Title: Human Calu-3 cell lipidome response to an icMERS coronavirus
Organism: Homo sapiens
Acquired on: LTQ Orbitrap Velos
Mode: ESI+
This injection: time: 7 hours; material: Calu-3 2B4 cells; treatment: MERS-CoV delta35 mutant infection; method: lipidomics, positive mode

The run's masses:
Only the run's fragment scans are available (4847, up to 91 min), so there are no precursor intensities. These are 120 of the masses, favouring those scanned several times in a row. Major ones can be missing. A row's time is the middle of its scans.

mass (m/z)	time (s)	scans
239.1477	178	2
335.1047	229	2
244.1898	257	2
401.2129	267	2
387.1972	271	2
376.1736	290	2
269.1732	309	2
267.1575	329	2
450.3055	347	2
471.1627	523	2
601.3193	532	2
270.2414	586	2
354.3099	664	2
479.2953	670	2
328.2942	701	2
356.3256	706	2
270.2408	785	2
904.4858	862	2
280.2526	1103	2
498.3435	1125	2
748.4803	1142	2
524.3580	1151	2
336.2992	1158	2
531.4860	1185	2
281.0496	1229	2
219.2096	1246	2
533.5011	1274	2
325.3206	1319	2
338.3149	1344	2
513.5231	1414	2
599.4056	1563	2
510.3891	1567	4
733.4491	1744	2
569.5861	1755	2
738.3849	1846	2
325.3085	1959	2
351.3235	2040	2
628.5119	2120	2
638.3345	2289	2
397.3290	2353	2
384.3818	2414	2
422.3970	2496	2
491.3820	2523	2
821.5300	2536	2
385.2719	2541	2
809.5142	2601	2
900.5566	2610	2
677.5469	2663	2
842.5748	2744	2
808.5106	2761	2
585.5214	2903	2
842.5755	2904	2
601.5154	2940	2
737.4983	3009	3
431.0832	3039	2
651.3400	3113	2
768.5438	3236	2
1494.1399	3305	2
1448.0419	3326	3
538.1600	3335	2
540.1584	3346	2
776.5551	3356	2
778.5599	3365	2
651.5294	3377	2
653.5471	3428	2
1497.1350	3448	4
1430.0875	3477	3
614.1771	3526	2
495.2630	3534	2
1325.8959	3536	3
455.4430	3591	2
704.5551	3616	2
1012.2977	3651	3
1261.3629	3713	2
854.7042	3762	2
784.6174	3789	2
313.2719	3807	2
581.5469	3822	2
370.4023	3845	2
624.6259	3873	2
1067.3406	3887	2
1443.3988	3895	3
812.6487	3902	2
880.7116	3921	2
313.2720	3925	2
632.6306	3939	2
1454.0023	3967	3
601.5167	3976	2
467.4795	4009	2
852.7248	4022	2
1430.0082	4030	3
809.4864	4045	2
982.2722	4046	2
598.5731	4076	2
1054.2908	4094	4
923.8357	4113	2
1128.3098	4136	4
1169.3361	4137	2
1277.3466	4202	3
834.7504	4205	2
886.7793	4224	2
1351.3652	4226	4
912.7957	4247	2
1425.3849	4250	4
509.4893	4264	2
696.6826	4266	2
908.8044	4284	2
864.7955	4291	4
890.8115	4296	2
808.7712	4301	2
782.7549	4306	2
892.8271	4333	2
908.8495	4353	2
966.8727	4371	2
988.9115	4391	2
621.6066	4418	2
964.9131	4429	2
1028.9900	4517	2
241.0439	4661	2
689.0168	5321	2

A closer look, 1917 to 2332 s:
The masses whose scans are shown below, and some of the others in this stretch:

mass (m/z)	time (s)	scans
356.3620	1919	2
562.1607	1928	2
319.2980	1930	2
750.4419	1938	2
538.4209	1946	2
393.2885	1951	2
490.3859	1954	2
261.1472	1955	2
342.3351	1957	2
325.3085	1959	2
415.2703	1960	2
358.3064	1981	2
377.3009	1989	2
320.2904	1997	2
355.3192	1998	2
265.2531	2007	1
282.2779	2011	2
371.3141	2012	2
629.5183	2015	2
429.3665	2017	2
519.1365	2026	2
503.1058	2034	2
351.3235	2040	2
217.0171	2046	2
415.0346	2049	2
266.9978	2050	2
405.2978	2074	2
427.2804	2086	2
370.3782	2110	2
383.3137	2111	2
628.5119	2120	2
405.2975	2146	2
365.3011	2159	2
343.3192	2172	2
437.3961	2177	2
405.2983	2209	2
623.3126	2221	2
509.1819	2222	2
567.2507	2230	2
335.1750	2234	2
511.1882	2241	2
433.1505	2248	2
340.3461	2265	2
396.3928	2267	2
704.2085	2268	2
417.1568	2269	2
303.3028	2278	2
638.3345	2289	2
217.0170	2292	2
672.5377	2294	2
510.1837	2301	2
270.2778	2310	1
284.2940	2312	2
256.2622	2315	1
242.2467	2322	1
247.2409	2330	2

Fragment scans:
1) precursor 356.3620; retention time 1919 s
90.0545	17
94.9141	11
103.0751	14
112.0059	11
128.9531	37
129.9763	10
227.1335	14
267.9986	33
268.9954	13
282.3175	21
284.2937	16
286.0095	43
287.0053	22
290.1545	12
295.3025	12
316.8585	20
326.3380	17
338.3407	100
By mass alone: 103.0751 C5H11O2+, 90.0545 C3H8NO2+.

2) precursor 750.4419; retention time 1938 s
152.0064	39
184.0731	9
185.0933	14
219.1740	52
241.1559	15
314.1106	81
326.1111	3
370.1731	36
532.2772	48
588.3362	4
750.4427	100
C44H61N3NaO6+; most likely C44H61N3O6 as [M+Na]+. No structure assigned.
Peak formulas, by exact mass:
- 750.4427 precursor
- 532.2772 C29H39N3NaO5+
- 370.1731 C18H25N3NaO4+
- 314.1106 C14H17N3NaO4+
- 241.1559 C15H22NaO+
- 219.1740 C15H23O+
- 185.0933 C11H14NaO+
- 152.0064 C3H3N3NaO3+
Possible structures for C44H61N3O6 [M+Na]+ (probability):
- CC(C)(C)c1cc(Cn2c(=O)n(Cc3cc(C(C)(C)C)c(O)c(C(C)(C)C)c3)c(=O)n(Cc3cc(C(C)(C)C)c(O)c(C(C)(C)C)c3)c2=O)ccc1O (0.24)
- CCCCc1cc(O)ccc1Cn1c(=O)n(Cc2cc(CCCC)c(O)c(CCCC)c2)c(=O)n(Cc2cc(CCCC)c(O)c(CCCC)c2)c1=O (0.03)
- not listed (0.73)

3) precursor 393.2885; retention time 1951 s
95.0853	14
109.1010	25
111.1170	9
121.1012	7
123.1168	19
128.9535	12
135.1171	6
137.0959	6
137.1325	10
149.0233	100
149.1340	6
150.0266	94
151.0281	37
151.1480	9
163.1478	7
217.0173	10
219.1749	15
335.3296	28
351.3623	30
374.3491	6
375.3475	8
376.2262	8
By mass alone: 163.1478 C12H19+, 151.1480 C11H19+, 137.1325 C10H17+, 137.0959 C9H13O+, 135.1171 C10H15+, 123.1168 C9H15+, 121.1012 C9H13+, 111.1170 C8H15+, 109.1010 C8H13+, 95.0853 C7H11+.

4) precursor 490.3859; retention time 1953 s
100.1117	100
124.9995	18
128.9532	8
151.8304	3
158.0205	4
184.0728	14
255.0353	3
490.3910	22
Best ion formula, uncertain: C30H52NO4+. A better scan would help confirm this.
Peak formulas, by exact mass:
- 490.3910 precursor
- 100.1117 C6H14N+

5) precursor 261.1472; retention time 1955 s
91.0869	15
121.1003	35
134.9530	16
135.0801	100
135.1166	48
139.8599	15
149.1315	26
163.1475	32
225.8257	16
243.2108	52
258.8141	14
Best ion formula, uncertain: C16H21O3+.
Peak formulas, by exact mass:
- 163.1475 C12H19+ (loss of C4H2O3)
- 149.1315 C11H17+
- 135.1166 C10H15+
- 135.0801 C9H11O+
- 121.1003 C9H13+

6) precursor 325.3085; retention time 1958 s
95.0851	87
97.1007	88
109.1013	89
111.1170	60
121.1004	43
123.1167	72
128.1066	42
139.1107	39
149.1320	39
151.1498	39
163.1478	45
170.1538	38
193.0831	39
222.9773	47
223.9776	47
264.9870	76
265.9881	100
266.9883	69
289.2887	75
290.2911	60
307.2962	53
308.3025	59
The ion is C21H41O2+.

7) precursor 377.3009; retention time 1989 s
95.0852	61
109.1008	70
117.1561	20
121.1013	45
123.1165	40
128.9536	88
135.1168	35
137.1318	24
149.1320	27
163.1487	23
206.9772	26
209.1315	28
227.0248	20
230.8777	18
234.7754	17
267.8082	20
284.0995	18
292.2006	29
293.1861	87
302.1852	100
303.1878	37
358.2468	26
Best ion formula, uncertain: C20H37N6O+. A better scan would help confirm this.

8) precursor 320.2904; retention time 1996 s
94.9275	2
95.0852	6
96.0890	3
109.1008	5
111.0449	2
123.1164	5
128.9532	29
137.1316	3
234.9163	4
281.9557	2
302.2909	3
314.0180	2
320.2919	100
Best ion formula, uncertain: C19H39NNaO+. Another ion of the same compound would help confirm this.

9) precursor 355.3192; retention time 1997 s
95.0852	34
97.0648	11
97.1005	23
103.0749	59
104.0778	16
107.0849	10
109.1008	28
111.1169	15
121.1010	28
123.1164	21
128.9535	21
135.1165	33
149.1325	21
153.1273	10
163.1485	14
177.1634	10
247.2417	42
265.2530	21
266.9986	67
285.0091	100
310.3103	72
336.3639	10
The ion is C22H43O3+. Class: Fatty Acyls.
Peak formulas, by exact mass:
- 265.2530 C18H33O+ (loss of C4H10O2)
- 177.1634 C13H21+
- 163.1485 C12H19+
- 153.1273 C10H17O+
- 149.1325 C11H17+
- 135.1165 C10H15+
- 123.1164 C9H15+
- 121.1010 C9H13+
- 111.1169 C8H15+
- 109.1008 C8H13+
- 107.0849 C8H11+
- 103.0749 C5H11O2+
- 97.1005 C7H13+
- 97.0648 C6H9O+
- 95.0852 C7H11+

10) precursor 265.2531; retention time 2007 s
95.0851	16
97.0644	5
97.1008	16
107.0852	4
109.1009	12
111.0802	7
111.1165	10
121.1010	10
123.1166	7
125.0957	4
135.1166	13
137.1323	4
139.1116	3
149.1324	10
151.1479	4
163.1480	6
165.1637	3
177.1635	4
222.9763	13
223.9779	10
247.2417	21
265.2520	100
By mass alone: 165.1637 C12H21+, 163.1480 C12H19+, 151.1479 C11H19+, 149.1324 C11H17+, 139.1116 C9H15O+, 137.1323 C10H17+, 135.1166 C10H15+, 125.0957 C8H13O+, 123.1166 C9H15+, 121.1010 C9H13+, 111.1165 C8H15+, 111.0802 C7H11O+, 109.1009 C8H13+, 107.0852 C8H11+, 97.1008 C7H13+, 97.0644 C6H9O+, 95.0851 C7H11+.

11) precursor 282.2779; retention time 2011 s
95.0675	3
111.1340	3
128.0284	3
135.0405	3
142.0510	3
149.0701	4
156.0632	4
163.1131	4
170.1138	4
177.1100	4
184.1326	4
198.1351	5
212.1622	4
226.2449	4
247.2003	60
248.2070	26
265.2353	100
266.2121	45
Best ion formula, uncertain: C18H36NO+. Some main peaks are unassigned, so the spectrum may be mixed.

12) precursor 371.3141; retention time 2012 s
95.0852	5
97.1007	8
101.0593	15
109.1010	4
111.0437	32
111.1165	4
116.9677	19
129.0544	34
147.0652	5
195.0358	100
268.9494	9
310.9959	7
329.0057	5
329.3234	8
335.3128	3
The ion is C22H43O4+. Some main peaks are unassigned, so the spectrum may be mixed.

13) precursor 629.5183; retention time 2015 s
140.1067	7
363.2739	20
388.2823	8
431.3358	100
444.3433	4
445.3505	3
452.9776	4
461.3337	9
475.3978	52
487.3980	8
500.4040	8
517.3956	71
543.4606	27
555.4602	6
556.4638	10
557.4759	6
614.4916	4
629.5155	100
By mass alone: 140.1067 C8H14NO+. Tentative formulas, best first: C34H69N4O6+ 0.15.

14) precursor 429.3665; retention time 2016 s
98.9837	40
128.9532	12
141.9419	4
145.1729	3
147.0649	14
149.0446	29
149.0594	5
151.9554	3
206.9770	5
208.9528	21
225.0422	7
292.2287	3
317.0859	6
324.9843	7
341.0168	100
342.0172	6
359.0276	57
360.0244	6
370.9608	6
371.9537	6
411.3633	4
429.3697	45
Reads as siloxane background ion.

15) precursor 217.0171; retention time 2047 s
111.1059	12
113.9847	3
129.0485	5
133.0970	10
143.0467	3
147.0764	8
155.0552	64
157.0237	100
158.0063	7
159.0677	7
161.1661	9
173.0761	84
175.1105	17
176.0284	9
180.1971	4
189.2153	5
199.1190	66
Not annotated.

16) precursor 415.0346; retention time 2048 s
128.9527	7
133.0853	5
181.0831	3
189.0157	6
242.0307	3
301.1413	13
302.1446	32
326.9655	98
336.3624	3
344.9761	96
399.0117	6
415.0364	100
Reads as inorganic or metal-containing ion.

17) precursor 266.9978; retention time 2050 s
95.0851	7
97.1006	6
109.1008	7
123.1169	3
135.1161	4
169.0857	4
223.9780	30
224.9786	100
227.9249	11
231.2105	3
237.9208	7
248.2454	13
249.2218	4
Unknown.

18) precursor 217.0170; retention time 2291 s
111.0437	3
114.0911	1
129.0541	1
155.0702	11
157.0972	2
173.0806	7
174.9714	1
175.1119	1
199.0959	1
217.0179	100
By mass alone: 111.0437 C6H7O2+.

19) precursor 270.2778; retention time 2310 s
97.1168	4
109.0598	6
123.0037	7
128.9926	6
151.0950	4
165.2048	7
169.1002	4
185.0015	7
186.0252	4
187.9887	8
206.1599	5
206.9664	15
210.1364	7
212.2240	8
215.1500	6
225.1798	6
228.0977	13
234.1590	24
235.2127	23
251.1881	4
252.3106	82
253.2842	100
The ion is C17H36NO+. A better scan would help confirm this. Some main peaks are unassigned, so the spectrum may be mixed.

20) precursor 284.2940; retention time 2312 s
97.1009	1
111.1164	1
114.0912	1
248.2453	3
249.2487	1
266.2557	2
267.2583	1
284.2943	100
Best ion formula, uncertain: C18H38NO+.

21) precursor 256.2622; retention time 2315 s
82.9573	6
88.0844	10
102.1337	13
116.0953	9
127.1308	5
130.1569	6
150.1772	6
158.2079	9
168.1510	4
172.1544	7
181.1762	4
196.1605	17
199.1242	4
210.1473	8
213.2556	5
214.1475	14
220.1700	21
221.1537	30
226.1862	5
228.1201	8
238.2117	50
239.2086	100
Best ion formula, uncertain: C16H34NO+. May be an in-source fragment. Some main peaks are unassigned, so the spectrum may be mixed.

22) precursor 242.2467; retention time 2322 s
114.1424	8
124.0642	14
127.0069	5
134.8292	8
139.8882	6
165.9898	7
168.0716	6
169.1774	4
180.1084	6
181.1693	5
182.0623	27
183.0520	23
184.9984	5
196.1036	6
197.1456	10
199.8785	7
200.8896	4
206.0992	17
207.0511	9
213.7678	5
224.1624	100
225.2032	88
Best ion formula, uncertain: C15H32NO+. A better scan would help confirm this. Some main peaks are unassigned, so the spectrum may be mixed.

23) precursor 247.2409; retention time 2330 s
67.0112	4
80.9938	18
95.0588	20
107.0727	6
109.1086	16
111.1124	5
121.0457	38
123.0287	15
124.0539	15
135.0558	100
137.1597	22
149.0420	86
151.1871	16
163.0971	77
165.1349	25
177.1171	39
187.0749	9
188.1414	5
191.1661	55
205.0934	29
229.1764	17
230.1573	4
The ion is C18H31+. A better scan would help confirm this. Some main peaks are unassigned, so the spectrum may be mixed.

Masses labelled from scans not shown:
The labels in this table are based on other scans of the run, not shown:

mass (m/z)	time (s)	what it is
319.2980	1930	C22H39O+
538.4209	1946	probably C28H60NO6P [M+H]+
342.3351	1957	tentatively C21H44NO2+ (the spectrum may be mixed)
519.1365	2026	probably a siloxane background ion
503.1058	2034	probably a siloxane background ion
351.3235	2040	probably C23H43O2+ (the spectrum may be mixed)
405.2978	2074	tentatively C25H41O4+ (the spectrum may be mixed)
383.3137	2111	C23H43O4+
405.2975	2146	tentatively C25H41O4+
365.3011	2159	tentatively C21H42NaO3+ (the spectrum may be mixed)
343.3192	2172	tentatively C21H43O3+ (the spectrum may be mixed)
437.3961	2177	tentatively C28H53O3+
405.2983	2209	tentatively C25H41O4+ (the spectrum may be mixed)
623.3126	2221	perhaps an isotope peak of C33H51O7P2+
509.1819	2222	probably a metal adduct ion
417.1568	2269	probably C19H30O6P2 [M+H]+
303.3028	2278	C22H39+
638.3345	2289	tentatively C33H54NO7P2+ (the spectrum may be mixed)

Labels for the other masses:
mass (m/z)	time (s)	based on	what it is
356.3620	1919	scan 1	unlabelled
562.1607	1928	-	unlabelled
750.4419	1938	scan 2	probably C44H61N3O6 [M+Na]+
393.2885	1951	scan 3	unlabelled
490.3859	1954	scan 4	tentatively C30H52NO4+
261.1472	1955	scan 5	tentatively C16H21O3+
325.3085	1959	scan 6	probably C21H41O2+
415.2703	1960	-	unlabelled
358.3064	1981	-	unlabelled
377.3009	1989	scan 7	tentatively C20H37N6O+
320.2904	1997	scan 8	tentatively C19H39NNaO+
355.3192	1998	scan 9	C22H43O3+
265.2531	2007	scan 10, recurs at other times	unlabelled (perhaps background, or a peak's tail)
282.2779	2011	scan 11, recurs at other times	tentatively C18H36NO+ (the spectrum may be mixed) (perhaps background, or a peak's tail)
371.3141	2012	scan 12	probably C22H43O4+ (the spectrum may be mixed)
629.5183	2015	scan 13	unlabelled
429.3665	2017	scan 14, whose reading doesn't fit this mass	unlabelled
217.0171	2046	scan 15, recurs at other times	unlabelled (perhaps background, or a peak's tail)
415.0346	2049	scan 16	probably an inorganic or metal-containing ion
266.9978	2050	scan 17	unlabelled
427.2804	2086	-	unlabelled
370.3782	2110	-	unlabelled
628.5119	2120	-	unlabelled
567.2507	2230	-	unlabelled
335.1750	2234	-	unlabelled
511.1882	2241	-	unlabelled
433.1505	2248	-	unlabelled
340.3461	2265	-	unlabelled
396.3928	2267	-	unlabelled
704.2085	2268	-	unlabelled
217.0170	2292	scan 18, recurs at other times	unlabelled (perhaps background, or a peak's tail)
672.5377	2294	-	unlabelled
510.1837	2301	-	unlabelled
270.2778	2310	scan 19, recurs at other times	probably C17H36NO+ (the spectrum may be mixed) (perhaps background, or a peak's tail)
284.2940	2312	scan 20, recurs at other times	tentatively C18H38NO+ (perhaps background, or a peak's tail)
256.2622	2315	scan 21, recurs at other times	tentatively C16H34NO+ (the spectrum may be mixed) (perhaps background, or a peak's tail)
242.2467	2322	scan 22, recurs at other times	tentatively C15H32NO+ (the spectrum may be mixed) (perhaps background, or a peak's tail)
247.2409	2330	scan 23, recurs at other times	probably C18H31+ (the spectrum may be mixed) (perhaps background, or a peak's tail)